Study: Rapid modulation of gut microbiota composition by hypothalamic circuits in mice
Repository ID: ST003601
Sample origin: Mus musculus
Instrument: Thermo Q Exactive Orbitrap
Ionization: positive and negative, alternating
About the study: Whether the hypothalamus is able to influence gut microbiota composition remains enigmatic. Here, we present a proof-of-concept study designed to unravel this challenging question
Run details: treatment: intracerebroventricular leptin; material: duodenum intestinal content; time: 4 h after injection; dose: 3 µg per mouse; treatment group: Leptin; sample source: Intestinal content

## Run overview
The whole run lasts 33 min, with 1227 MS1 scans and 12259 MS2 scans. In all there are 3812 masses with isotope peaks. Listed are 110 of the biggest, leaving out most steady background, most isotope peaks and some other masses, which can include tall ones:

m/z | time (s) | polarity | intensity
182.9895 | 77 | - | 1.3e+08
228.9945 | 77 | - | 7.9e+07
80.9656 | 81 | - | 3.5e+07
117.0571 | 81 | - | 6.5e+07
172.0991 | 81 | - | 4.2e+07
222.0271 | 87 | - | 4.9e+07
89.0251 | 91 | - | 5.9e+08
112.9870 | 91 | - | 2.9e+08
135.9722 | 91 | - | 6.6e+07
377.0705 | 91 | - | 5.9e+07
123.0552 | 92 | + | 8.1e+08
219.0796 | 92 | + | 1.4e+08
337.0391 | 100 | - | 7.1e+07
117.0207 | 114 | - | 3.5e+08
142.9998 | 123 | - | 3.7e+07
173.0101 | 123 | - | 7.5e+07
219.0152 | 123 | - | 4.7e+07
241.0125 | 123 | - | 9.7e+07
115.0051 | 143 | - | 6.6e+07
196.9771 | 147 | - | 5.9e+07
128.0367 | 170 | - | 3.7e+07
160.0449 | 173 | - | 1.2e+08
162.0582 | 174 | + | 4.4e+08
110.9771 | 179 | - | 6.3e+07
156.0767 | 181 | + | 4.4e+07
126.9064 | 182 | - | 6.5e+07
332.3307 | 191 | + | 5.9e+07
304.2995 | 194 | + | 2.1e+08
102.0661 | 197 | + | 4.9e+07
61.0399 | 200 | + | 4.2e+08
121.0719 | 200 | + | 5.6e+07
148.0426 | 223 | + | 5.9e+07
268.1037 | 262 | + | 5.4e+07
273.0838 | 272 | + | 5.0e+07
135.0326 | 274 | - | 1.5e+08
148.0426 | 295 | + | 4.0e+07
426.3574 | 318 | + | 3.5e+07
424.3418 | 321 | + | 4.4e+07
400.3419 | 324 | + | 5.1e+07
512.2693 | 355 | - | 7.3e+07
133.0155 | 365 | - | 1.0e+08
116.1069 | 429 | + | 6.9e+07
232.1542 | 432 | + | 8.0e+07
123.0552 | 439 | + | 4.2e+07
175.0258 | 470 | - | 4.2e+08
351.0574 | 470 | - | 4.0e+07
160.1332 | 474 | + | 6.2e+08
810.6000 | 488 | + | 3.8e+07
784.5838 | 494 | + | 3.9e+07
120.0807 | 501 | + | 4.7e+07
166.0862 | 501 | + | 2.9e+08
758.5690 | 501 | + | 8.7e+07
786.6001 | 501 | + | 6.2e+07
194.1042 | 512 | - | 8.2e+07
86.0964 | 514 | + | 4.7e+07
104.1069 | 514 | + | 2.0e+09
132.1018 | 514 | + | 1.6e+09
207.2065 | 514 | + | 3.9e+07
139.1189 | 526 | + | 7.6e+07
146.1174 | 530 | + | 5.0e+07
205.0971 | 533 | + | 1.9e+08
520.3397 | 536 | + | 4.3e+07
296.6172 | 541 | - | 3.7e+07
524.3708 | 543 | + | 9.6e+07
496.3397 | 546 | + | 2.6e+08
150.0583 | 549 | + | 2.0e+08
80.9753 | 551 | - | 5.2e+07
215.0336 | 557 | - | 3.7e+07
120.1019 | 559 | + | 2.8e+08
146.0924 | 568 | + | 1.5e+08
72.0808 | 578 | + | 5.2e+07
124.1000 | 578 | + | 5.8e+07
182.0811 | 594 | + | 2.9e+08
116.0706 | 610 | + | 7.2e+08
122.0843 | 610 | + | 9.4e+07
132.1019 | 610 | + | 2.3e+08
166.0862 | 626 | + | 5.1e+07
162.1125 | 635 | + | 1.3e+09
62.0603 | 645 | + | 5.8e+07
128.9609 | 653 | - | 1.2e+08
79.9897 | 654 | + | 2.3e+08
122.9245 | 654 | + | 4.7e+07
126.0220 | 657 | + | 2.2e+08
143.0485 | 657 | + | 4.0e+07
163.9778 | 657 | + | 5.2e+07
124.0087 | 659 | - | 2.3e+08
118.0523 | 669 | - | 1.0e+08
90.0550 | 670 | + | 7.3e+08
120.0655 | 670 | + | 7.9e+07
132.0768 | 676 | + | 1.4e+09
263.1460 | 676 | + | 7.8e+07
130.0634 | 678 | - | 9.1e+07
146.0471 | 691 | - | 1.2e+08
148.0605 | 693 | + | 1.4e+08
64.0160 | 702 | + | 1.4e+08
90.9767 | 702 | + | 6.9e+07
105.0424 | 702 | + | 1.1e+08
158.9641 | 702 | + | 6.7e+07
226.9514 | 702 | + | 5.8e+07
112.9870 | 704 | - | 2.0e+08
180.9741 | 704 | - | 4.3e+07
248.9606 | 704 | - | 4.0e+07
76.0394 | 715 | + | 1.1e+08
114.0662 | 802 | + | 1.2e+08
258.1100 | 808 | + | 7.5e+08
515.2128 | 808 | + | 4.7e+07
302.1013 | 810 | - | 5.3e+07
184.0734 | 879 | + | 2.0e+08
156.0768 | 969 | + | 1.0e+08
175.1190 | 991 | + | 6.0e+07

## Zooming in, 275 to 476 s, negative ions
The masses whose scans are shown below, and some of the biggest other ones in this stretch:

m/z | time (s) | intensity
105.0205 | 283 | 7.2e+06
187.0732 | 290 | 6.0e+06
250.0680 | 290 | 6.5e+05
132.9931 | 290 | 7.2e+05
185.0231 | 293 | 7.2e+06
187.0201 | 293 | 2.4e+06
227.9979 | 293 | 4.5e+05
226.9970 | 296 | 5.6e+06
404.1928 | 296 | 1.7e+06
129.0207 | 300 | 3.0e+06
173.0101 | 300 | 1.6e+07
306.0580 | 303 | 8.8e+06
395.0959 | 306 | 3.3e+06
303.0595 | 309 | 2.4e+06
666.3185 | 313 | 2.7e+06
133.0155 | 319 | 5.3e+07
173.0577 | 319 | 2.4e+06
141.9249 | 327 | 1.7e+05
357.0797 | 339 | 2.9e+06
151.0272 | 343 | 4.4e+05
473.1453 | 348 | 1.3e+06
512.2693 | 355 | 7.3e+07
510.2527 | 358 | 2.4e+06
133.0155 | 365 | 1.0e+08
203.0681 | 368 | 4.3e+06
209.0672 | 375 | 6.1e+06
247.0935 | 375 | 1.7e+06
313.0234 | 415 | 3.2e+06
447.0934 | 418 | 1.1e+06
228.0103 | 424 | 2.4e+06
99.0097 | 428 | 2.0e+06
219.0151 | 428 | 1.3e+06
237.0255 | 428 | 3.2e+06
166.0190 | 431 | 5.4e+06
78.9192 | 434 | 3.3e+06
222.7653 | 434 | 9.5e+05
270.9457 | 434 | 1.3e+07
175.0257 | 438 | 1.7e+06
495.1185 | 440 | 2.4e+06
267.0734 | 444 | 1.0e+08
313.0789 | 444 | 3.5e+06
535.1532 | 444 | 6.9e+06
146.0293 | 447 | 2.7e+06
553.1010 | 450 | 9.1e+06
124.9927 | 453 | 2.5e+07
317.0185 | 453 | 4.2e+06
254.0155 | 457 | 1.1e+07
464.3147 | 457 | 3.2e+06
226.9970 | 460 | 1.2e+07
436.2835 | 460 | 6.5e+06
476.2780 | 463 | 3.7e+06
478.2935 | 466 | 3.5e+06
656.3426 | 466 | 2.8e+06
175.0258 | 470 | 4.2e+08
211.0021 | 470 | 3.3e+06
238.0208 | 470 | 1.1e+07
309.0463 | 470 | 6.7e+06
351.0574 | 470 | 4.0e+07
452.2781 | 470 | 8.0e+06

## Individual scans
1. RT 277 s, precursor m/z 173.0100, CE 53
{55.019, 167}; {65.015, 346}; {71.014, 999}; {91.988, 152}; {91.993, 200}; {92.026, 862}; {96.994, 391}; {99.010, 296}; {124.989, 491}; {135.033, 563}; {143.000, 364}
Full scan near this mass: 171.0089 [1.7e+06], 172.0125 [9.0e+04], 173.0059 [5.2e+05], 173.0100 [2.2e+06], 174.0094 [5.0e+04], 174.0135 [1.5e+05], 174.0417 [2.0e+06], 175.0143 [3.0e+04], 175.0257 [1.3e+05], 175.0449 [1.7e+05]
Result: C6H5O6-; most likely C6H6O6 as [M-H]-. No structure assigned.

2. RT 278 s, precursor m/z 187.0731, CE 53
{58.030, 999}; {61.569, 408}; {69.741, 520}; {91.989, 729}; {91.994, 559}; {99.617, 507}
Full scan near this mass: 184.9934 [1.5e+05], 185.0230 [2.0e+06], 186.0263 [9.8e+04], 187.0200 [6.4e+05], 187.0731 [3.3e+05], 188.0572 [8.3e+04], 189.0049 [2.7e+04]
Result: Tentative composition C7H11N2O4-. This scan alone may not settle the call. Some main peaks are unassigned, so the spectrum may be mixed. The spectrum may be mixed.

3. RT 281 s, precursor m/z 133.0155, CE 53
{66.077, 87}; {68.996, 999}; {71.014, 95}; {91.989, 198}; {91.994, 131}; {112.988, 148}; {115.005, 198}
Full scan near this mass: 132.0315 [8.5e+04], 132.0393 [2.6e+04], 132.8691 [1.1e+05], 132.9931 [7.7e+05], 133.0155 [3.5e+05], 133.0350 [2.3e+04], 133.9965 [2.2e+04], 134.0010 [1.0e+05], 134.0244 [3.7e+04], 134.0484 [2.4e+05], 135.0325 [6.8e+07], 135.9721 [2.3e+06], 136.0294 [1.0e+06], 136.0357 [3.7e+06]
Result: Low-mass fragments fit 71.014 C3H3O2-. The spectrum may be mixed.

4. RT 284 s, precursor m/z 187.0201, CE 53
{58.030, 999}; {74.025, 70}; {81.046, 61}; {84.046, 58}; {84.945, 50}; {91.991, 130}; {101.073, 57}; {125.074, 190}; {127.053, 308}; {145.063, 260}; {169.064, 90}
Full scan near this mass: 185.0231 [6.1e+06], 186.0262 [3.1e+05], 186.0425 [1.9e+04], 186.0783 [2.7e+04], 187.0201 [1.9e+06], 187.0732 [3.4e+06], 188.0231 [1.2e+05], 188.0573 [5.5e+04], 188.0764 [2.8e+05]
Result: Low-mass fragments fit 81.046 C4H5N2-, 58.030 C2H4NO-. The spectrum may be mixed.

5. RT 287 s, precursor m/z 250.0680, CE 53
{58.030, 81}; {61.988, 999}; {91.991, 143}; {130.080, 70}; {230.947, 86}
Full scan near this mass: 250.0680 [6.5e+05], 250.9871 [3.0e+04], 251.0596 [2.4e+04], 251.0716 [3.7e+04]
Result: Candidate ion formulas, none certain: C7H12N3O7-, score 0.54. Low-mass fragments fit 58.030 C2H4NO-.

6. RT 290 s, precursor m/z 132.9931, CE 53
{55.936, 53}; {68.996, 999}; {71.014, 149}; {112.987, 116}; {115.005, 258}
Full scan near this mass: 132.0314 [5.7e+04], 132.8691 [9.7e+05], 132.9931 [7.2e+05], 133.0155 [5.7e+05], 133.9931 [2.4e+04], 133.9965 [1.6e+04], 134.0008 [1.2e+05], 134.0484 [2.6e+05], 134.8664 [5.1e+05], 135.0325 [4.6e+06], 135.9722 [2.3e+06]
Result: Low-mass fragments fit 71.014 C3H3O2-. The spectrum may be mixed.

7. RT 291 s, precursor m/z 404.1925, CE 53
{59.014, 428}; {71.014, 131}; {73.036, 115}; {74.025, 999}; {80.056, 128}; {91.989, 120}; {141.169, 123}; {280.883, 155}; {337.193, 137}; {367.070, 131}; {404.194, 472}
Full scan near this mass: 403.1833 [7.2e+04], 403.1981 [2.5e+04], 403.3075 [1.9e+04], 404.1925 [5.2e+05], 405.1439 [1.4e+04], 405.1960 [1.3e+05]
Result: Candidate ion formulas, none certain: C18H30NO9-, score 0.62. If C18H30NO9-: fragments: 74.025 C2H4NO2-, 71.014 C3H3O2-, 59.014 C2H3O2-.

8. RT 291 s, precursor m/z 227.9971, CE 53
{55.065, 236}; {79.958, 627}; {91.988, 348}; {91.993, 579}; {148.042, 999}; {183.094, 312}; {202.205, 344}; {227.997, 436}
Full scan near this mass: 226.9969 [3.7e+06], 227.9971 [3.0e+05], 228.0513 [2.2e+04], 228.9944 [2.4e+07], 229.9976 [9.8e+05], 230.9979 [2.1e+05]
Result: Tentative composition C8H6NO5S-. This scan alone may not settle the call. Some main peaks are unassigned, so the spectrum may be mixed.

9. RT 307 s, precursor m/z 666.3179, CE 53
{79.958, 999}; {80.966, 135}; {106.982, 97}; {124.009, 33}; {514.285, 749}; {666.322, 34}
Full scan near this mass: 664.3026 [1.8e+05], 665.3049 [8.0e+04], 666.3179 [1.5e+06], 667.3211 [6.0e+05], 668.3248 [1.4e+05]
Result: Candidate ion formulas, none certain: C37H46F2N3O4S-, score 0.18.

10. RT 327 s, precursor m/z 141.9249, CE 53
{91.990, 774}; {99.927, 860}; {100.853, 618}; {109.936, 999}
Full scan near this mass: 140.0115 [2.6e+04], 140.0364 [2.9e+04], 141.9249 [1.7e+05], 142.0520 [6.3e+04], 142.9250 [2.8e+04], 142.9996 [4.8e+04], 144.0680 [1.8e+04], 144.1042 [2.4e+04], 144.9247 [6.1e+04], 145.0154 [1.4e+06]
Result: Likely inorganic or metal-containing ion. Estimated probability 0.65.

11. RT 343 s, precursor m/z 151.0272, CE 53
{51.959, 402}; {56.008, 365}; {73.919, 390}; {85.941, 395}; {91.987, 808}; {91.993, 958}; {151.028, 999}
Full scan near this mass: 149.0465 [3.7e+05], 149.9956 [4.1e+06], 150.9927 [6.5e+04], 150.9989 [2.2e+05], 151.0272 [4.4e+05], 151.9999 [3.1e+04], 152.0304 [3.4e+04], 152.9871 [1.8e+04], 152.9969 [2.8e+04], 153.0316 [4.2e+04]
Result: Likely inorganic or metal-containing ion. Estimated probability 0.65.

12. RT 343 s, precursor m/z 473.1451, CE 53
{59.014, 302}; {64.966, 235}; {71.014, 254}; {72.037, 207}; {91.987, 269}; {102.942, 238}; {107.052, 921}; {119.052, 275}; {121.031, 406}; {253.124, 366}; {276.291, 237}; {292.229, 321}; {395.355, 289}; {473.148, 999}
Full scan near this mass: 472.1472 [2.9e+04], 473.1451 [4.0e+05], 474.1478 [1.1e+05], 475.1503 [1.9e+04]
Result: Low-mass fragments fit 71.014 C3H3O2-, 59.014 C2H3O2-.

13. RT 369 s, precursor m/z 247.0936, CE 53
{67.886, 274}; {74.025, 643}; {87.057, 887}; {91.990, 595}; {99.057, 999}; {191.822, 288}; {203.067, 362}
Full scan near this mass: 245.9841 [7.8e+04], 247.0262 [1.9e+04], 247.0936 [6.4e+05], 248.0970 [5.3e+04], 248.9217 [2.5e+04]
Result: C9H15N2O6-; most likely C9H16N2O6 as [M-H]-. No structure assigned. Estimated probability 0.97. Likely class: Carboxylic acids and derivatives.
Fragment ions: 203.067: C7H11N2O5- (C2H4O lost); 99.057: C4H7N2O-; 87.057: C3H7N2O-; 74.025: C2H4NO2-
Ranked candidates for C9H16N2O6 [M-H]-: CC(=O)NC(C(=O)NC(CO)C(=O)O)C(C)O (in silico) 0.10; CC(O)CC(=O)NCC(=O)NC(CO)C(=O)O (in silico) 0.03; not listed 0.87

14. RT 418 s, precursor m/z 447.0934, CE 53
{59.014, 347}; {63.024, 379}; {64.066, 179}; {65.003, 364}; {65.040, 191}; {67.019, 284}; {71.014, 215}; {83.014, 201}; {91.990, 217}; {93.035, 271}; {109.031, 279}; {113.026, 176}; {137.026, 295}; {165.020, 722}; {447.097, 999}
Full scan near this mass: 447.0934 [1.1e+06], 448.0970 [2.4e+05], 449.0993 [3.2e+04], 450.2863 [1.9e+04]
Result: Low-mass fragments fit 83.014 C4H3O2-, 71.014 C3H3O2-, 67.019 C4H3O-, 65.040 C5H5-, 63.024 C5H3-, 59.014 C2H3O2-.

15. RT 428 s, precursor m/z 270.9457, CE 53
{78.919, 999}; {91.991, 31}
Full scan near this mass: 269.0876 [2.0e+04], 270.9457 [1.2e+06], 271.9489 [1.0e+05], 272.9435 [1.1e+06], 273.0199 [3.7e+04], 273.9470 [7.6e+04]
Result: Likely inorganic or metal-containing ion. Estimated probability 0.65.

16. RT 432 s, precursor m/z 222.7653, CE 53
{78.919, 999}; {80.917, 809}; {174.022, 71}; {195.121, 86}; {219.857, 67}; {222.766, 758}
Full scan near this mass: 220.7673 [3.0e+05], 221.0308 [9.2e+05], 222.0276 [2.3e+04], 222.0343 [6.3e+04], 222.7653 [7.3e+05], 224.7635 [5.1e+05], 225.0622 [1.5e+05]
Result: Likely inorganic or metal-containing ion. Estimated probability 0.65.

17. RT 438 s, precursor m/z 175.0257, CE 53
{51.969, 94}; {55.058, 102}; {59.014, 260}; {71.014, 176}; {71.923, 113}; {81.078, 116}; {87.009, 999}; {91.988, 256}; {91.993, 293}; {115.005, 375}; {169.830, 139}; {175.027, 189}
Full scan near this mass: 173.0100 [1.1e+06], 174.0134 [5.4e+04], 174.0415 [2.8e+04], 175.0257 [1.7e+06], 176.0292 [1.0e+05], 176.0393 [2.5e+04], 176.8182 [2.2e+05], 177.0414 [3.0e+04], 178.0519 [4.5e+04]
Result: The ion at 87.009 would be the monomer if this is a proton-bound dimer. Losses from the precursor: C2H4O2 to 115.005. Low-mass fragments fit 87.009 C3H3O3-, 71.014 C3H3O2-, 59.014 C2H3O2-.

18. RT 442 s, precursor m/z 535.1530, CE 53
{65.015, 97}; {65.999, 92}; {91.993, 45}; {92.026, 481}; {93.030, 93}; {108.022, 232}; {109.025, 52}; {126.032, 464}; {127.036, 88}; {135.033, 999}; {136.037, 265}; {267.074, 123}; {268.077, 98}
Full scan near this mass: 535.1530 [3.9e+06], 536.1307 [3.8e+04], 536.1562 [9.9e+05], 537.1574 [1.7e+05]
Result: Tentative composition C20H23N8O10-. Estimated probability 0.90.
Fragment ions: 267.074: C10H11N4O5-; 135.033: C7H5NO2-•; 126.032: C6H6O3-•; 108.022: C6H4O2-•; 92.026: C4H2N3-; 65.999: C3NO-; 65.015: C3HN2-

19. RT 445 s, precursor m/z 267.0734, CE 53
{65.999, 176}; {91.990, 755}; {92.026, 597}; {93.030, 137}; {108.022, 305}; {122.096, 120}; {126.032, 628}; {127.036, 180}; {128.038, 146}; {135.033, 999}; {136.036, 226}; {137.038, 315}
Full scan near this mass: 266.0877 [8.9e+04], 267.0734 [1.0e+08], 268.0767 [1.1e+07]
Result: [M-H]- of C10H12N4O5; best candidate, uncertain: Inosine, O=c1nc[nH]c2c1ncn2C1OC(CO)C(O)C1O. Estimated probability 0.70. Likely class: Purine nucleosides.
Fragment ions: 135.033: C7H5NO2-•; 126.032: C6H6O3-•; 108.022: C6H4O2-•; 92.026: C4H2N3-; 65.999: C3NO-
Ranked candidates for C10H12N4O5 [M-H]-: Inosine, O=c1nc[nH]c2c1ncn2C1OC(CO)C(O)C1O 0.70; 2-(hydroxymethyl)-5-(7H-purin-6-yloxy)oxolane-3,4-diol, OCC1OC(Oc2ncnc3nc[nH]c23)C(O)C1O 0.04; not listed 0.26

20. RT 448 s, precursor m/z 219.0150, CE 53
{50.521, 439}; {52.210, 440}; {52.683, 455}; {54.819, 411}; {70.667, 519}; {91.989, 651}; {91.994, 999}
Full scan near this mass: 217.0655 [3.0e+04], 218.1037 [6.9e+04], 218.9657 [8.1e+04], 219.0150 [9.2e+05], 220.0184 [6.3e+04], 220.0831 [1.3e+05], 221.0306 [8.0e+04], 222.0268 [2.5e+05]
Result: Tentative composition C7H7O8-. This scan alone may not settle the call. Some main peaks are unassigned, so the spectrum may be mixed.

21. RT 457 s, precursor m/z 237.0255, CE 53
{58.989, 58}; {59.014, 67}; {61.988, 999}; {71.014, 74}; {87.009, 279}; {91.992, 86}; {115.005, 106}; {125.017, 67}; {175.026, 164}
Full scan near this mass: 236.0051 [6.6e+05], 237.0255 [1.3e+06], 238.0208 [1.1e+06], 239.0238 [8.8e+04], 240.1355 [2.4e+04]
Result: Tentative composition C7H9O9-. Another ion of the same compound would help confirm this. Some main peaks are unassigned, so the spectrum may be mixed.

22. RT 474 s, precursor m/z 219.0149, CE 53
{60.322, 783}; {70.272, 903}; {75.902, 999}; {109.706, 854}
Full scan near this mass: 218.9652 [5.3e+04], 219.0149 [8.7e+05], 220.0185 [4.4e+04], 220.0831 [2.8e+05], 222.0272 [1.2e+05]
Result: Composition C7H7O8-; not identified further. This scan alone may not settle the call. Some main peaks are unassigned, so the spectrum may be mixed.

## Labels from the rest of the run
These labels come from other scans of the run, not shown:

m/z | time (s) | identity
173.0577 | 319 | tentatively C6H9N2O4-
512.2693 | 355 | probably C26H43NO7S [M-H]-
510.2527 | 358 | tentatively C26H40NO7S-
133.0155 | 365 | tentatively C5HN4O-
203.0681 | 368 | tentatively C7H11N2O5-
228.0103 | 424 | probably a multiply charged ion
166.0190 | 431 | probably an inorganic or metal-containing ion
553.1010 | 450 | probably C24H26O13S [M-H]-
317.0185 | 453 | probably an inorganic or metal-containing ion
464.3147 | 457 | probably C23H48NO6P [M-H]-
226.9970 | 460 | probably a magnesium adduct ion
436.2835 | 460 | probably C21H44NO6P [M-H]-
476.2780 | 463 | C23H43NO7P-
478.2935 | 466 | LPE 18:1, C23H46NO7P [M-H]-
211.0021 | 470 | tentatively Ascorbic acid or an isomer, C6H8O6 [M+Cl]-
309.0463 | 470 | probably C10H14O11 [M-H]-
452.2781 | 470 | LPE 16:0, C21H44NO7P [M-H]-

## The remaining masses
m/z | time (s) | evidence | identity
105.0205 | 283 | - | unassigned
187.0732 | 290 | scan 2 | tentatively C7H11N2O4- (the spectrum may be mixed)
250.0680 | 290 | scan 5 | unassigned
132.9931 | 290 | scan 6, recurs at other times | unassigned (perhaps background, or a peak's tail)
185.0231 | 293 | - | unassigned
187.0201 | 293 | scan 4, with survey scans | probably an isotope peak of 185.0231
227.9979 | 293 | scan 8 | tentatively C8H6NO5S- (the spectrum may be mixed)
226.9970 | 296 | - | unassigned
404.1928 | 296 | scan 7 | unassigned
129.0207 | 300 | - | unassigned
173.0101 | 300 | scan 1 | probably C6H6O6 [M-H]-
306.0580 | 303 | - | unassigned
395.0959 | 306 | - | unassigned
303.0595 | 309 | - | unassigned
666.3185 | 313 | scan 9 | unassigned
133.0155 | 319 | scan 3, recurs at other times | unassigned (perhaps background, or a peak's tail)
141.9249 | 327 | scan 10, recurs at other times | probably an inorganic or metal-containing ion (perhaps background, or a peak's tail)
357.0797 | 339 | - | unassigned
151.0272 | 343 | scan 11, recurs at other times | probably an inorganic or metal-containing ion (perhaps background, or a peak's tail)
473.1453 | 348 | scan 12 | unassigned
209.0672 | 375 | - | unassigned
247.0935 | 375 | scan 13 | probably C9H16N2O6 [M-H]-
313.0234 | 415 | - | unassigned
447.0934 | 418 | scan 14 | unassigned
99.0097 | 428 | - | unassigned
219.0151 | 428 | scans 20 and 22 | tentatively C7H7O8- (the spectrum may be mixed)
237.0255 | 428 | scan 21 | tentatively C7H9O9- (the spectrum may be mixed)
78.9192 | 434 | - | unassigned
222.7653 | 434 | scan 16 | probably an inorganic or metal-containing ion
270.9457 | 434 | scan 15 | probably an inorganic or metal-containing ion
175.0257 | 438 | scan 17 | unassigned
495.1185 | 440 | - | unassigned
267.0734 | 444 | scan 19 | tentatively Inosine, C10H12N4O5 [M-H]-
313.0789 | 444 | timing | probably [M+HCOO]- of the molecule that gives 267.0734 (tentatively Inosine)
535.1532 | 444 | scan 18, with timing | probably [2M-H]- of the molecule that gives 267.0734 (tentatively Inosine)
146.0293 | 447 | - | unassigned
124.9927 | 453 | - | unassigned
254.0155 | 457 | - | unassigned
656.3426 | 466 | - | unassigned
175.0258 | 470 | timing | probably [M-H]- of the molecule that gives 211.0021 (tentatively Ascorbic acid or an isomer)
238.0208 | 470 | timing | probably [M+NO3]- of the molecule that gives 211.0021 (tentatively Ascorbic acid or an isomer)
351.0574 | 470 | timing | probably [2M-H]- of the molecule that gives 211.0021 (tentatively Ascorbic acid or an isomer)

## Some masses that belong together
- At 444 s, 3 masses probably come from one molecule, tentatively Inosine (C10H12N4O5): 267.0734 [M-H]-, 313.0789 [M+HCOO]- and 535.1532 [2M-H]-.
- At 470 s, 4 masses probably come from one molecule, tentatively Ascorbic acid or an isomer (C6H8O6): 211.0021 [M+Cl]-, 175.0258 [M-H]-, 238.0208 [M+NO3]- and 351.0574 [2M-H]-.